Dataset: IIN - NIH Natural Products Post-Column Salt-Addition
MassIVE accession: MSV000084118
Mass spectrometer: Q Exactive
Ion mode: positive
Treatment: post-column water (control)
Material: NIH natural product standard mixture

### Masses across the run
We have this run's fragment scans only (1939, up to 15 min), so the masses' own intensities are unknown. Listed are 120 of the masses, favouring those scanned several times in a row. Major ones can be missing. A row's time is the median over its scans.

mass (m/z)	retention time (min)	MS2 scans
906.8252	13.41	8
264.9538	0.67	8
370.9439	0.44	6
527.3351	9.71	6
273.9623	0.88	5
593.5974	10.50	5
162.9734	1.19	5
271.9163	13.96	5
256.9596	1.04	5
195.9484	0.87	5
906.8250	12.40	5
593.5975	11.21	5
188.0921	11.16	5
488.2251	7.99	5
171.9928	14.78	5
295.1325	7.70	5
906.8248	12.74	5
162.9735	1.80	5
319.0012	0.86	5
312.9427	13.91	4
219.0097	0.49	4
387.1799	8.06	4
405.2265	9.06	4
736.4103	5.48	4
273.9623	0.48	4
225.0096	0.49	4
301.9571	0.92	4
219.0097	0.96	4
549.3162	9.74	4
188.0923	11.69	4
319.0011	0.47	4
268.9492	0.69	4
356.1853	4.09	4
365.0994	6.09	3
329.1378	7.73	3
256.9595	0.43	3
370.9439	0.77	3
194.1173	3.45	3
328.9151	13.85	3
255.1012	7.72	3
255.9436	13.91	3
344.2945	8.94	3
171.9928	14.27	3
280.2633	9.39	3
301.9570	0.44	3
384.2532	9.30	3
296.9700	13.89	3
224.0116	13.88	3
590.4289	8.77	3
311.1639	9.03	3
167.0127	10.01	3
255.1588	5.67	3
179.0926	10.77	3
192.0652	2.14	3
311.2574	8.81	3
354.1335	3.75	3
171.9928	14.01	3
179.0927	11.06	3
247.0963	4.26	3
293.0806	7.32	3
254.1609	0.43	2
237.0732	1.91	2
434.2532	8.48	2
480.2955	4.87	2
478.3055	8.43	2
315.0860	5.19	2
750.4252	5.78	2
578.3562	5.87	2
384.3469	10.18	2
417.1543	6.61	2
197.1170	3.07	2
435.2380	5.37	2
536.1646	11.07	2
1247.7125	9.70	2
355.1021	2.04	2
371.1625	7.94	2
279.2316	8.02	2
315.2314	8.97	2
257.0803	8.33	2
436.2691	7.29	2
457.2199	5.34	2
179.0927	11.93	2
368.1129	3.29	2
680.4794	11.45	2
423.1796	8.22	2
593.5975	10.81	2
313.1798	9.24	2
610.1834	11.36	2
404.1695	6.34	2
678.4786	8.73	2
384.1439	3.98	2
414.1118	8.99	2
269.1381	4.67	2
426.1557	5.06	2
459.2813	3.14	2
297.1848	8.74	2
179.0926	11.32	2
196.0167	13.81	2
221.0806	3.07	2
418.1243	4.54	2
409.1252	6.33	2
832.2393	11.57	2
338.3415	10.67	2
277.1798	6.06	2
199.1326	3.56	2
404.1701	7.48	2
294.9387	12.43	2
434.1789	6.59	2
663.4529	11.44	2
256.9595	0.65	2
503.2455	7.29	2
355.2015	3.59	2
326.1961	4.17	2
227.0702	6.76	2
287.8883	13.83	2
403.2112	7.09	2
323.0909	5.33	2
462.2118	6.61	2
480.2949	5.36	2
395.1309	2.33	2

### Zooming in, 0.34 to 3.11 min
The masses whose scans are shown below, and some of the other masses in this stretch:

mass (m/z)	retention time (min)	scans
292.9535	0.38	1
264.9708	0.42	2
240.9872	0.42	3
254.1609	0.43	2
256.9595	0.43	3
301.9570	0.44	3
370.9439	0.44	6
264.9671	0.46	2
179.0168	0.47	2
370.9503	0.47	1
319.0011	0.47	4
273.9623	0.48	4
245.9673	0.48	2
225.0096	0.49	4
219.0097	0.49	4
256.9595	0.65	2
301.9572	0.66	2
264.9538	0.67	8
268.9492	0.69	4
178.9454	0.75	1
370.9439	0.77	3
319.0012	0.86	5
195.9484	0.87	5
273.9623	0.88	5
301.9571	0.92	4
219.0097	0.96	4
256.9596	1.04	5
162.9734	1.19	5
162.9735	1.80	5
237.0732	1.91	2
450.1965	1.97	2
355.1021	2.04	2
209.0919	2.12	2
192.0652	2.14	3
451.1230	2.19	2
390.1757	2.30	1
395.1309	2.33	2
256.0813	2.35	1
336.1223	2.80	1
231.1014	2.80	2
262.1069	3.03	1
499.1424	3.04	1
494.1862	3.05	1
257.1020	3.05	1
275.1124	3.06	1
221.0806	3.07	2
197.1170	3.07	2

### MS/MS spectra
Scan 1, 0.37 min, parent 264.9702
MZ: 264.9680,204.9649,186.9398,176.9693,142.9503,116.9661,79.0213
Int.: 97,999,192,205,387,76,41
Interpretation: Likely inorganic or metal-containing ion. Estimated probability 0.80.

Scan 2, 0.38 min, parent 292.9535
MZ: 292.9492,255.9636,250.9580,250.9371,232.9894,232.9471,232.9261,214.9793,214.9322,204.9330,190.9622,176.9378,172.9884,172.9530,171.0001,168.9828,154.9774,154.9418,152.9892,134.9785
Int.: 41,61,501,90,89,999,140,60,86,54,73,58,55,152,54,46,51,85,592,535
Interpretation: Likely inorganic or metal-containing ion. Estimated probability 0.80.

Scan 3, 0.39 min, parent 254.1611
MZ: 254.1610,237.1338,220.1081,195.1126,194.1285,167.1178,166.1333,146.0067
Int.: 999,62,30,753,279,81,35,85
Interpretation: [M+H]+ of C11H19N5O2; a weak lead is Verpacamide A, NC(N)=NCCCC1NC(=O)C2CCCN2C1=O or something close to it. Estimated probability 0.60. Class: Carboxylic acids and derivatives.
Annotated peaks:
m/z 166.1333 C9H16N3+
m/z 167.1178 C9H15N2O+
m/z 194.1285 C10H16N3O+
m/z 195.1126 C10H15N2O2+
m/z 237.1338 C11H17N4O2+
m/z 254.1610 C11H20N5O2+ (precursor)

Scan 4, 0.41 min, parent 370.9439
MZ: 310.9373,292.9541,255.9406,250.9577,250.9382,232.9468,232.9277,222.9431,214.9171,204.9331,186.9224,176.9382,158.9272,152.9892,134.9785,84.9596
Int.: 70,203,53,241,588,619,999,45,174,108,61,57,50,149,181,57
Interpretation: Likely inorganic or metal-containing ion. Estimated probability 0.80.

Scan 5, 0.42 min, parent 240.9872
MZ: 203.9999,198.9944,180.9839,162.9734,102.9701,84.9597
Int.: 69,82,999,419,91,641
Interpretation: Likely inorganic or metal-containing ion. This scan alone may not settle the call. Estimated probability 0.78.

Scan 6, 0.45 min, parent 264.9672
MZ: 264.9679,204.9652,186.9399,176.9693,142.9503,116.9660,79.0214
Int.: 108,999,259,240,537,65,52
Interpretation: Likely inorganic or metal-containing ion. Estimated probability 0.80.

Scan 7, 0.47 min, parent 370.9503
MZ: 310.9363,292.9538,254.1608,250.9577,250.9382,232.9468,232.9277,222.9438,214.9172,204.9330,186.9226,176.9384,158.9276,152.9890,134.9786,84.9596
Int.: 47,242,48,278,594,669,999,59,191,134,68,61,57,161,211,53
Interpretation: Likely inorganic or metal-containing ion. Estimated probability 0.80.

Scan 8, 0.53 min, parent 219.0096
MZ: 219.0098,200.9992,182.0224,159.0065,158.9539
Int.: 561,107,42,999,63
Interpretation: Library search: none. Tentative formulas, best first: C6H8ClN4OS+ 0.27. Precursor loses H2O to 200.9992.

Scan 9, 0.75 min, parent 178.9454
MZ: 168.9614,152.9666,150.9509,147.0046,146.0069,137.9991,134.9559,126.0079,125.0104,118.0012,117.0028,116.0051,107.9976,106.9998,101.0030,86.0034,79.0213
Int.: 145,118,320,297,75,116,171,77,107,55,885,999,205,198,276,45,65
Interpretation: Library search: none. No formula scored well. Precursor loses CO to 150.9509, CO2 to 134.9559.

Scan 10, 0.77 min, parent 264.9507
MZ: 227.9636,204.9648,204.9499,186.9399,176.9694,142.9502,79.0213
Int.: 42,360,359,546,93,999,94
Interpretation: Likely inorganic or metal-containing ion. Estimated probability 0.80.

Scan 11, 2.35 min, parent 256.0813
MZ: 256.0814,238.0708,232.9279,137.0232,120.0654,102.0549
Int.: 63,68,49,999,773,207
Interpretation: [M+H]+ of C11H13NO6; a weak lead is methyl 2-[(2,3-dihydroxybenzoyl)amino]-3-hydroxypropanoate, COC(=O)C(CO)NC(=O)c1cccc(O)c1O or something close to it. Estimated probability 0.68. Class: Benzene and substituted derivatives.
Structure candidates for C11H13NO6 [M+H]+, most likely first:
methyl 2-[(2,3-dihydroxybenzoyl)amino]-3-hydroxypropanoate, COC(=O)C(CO)NC(=O)c1cccc(O)c1O, p=30%
methyl 3-[(2,3-dihydroxybenzoyl)amino]-2-hydroxypropanoate, COC(=O)C(O)CNC(=O)c1cccc(O)c1O, p=5%
methyl 2-[(2,6-dihydroxybenzoyl)amino]-3-hydroxypropanoate, COC(=O)C(CO)NC(=O)c1c(O)cccc1O, p=4%
something else, p=61%
Annotated peaks:
m/z 102.0549 C4H8NO2+
m/z 120.0654 C4H10NO3+
m/z 137.0232 C7H5O3+
m/z 238.0708 C11H12NO5+
m/z 256.0814 C11H14NO6+ (precursor)

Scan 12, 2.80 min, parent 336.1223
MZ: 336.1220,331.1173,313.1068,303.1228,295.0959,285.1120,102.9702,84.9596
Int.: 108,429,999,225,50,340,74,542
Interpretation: Reads as calcium adduct ion (CaC14H22N3O4+). Estimated probability 0.66.

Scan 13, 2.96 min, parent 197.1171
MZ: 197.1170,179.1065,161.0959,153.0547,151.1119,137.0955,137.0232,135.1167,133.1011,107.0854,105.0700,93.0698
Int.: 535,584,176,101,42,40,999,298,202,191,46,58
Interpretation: Likely Loliolide, CC1(C)CC(O)CC2(C)OC(=O)C=C12 (C11H16O3, [M+H]+). Estimated probability 0.81. Class: Benzofurans.
Structure candidates for C11H16O3 [M+H]+, most likely first:
Loliolide, CC1(C)CC(O)CC2(C)OC(=O)C=C12, p=81%
something else, p=19%
Annotated peaks:
m/z 93.0698 C7H9+
m/z 105.0700 C8H9+
m/z 107.0854 C8H11+
m/z 133.1011 C10H13+
m/z 135.1167 C10H15+
m/z 137.0955 C9H13O+
m/z 151.1119 C10H15O+
m/z 153.0547 C8H9O3+
m/z 161.0959 C11H13O+
m/z 179.1065 C11H15O2+
m/z 197.1170 C11H17O3+ (precursor)

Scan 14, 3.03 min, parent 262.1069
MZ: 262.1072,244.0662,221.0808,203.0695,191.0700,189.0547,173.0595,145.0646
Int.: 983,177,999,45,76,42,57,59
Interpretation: The ion is C14H16NO4+. Another ion of the same compound would help confirm this. Estimated probability 0.91.
Annotated peaks:
m/z 145.0646 C10H9O+
m/z 173.0595 C11H9O2+
m/z 189.0547 C11H9O3+
m/z 191.0700 C11H11O3+
m/z 203.0695 C12H11O3+
m/z 221.0808 C12H13O4+
m/z 262.1072 C14H16NO4+ (precursor)

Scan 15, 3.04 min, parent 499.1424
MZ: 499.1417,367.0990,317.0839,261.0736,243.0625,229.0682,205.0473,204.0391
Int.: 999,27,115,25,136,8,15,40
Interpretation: Ion C20H28NaO13+, likely [M+Na]+ of C20H28O13; structure open. Estimated probability 0.91.
Annotated peaks:
m/z 204.0391 C9H9NaO4+•
m/z 205.0473 C9H10NaO4+
m/z 229.0682 C8H14NaO6+
m/z 243.0625 C12H12NaO4+
m/z 261.0736 C12H14NaO5+
m/z 317.0839 C11H18NaO9+
m/z 367.0990 C15H20NaO9+
m/z 499.1417 C20H28NaO13+ (precursor)

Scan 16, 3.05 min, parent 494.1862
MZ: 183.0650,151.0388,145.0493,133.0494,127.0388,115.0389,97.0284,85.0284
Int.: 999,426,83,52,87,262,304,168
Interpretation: Comes out with scan 15, and together they fit one molecule, C20H28O13, as [M+Na]+ there and [M+NH4]+ here. That would make the ion C20H32NO13+.
Structure candidates for C20H28O13 [M+NH4]+, most likely first:
COC(=O)c1ccc(OC2OC(COC3OCC(O)C(O)C3O)C(O)C(O)C2O)c(OC)c1 (in silico), p=21%
Primulaverin, COC(=O)c1cc(OC)ccc1OC1OC(COC2OCC(O)C(O)C2O)C(O)C(O)C1O, p=8%
Primeverin, COC(=O)c1ccc(OC)cc1OC1OC(COC2OCC(O)C(O)C2O)C(O)C(O)C1O, p=6%
something else, p=65%
Annotated peaks:
m/z 85.0284 C4H5O2+
m/z 97.0284 C5H5O2+
m/z 115.0389 C5H7O3+
m/z 127.0388 C6H7O3+
m/z 133.0494 C5H9O4+
m/z 145.0493 C6H9O4+
m/z 151.0388 C8H7O3+
m/z 183.0650 C9H11O4+

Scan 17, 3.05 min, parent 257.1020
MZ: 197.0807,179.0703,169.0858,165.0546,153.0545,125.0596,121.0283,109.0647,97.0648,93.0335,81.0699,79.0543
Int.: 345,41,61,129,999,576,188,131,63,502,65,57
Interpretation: The ion is C12H17O6+. Estimated probability 0.99.
Annotated peaks:
m/z 79.0543 C6H7+
m/z 81.0699 C6H9+
m/z 93.0335 C6H5O+
m/z 97.0648 C6H9O+
m/z 109.0647 C7H9O+
m/z 121.0283 C7H5O2+
m/z 125.0596 C7H9O2+
m/z 153.0545 C8H9O3+
m/z 165.0546 C9H9O3+
m/z 169.0858 C9H13O3+
m/z 179.0703 C10H11O3+
m/z 197.0807 C10H13O4+

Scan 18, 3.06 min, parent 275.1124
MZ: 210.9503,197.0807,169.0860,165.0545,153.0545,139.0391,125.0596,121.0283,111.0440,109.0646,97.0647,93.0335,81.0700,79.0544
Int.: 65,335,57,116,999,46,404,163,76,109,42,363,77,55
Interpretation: Ion C12H19O7+, likely [M+H]+ of C12H18O7; structure open. Estimated probability 0.99.
Structure candidates for C12H18O7 [M+H]+, most likely first:
COC(=O)C1=CC(O)C(O)C(OC(C)C(=O)OC)C1 (in silico), p=14%
something else, p=86%
Annotated peaks:
m/z 79.0544 C6H7+
m/z 81.0700 C6H9+
m/z 93.0335 C6H5O+
m/z 97.0647 C6H9O+
m/z 109.0646 C7H9O+
m/z 111.0440 C6H7O2+
m/z 121.0283 C7H5O2+
m/z 125.0596 C7H9O2+
m/z 139.0391 C7H7O3+
m/z 153.0545 C8H9O3+
m/z 165.0545 C9H9O3+
m/z 169.0860 C9H13O3+
m/z 197.0807 C10H13O4+

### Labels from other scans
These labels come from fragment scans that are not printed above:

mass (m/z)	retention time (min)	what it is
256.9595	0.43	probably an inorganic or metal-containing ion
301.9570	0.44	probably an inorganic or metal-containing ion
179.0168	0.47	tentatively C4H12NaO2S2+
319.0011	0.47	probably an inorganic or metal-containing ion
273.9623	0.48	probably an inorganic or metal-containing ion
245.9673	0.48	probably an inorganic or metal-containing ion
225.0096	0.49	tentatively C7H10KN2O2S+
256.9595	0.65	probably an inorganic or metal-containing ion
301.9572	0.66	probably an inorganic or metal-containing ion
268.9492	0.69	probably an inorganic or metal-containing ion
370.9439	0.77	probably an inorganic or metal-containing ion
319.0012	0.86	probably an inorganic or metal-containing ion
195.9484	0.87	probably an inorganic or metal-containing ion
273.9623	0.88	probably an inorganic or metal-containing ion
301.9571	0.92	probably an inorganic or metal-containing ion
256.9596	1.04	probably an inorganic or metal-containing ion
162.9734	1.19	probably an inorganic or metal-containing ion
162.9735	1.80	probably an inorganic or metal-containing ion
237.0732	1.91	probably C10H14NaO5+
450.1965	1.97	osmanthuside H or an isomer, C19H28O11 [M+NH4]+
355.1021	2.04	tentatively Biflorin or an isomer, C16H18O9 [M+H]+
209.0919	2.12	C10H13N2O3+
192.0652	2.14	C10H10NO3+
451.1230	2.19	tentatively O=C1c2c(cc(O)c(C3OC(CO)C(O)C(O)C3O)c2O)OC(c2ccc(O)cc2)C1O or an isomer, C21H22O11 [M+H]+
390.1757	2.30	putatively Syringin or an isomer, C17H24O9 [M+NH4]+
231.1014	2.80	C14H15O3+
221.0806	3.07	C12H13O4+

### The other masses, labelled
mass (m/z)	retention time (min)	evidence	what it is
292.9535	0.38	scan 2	probably an inorganic or metal-containing ion
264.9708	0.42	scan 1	probably an inorganic or metal-containing ion
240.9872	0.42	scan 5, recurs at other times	probably an inorganic or metal-containing ion (perhaps background, or a peak's tail)
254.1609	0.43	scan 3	tentatively Verpacamide A or an isomer, C11H19N5O2 [M+H]+
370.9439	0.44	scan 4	probably an inorganic or metal-containing ion
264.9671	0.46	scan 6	probably an inorganic or metal-containing ion
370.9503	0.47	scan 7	probably an inorganic or metal-containing ion
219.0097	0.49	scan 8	unlabelled
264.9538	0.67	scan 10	probably an inorganic or metal-containing ion
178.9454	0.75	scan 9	unlabelled
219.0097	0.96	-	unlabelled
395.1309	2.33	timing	probably [M+Na]+ of the molecule that gives 390.1757 (putatively Syringin or an isomer)
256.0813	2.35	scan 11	tentatively methyl 2-[(2,3-dihydroxybenzoyl)amino]-3-hydroxypropanoate or an isomer, C11H13NO6 [M+H]+
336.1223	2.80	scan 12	probably a calcium adduct ion
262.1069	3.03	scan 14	probably C14H16NO4+
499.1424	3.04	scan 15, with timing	probably [M+Na]+ of the molecule that gives 494.1862 (C20H28O13)
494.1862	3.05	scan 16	probably C20H28O13 [M+NH4]+
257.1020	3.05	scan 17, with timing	probably [M+H-H2O]+ of the molecule that gives 275.1124 (C12H18O7)
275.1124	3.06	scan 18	probably C12H18O7 [M+H]+
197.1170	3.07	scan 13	likely Loliolide, C11H16O3 [M+H]+

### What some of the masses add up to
- At 2.30 min, 2 masses probably come from one molecule, putatively Syringin or an isomer (C17H24O9): 390.1757 [M+NH4]+ and 395.1309 [M+Na]+.
- At 3.05 min, 2 masses probably come from one molecule, C20H28O13: 494.1862 [M+NH4]+ and 499.1424 [M+Na]+.
- At 3.06 min, 2 masses probably come from one molecule, C12H18O7: 275.1124 [M+H]+ and 257.1020 [M+H-H2O]+.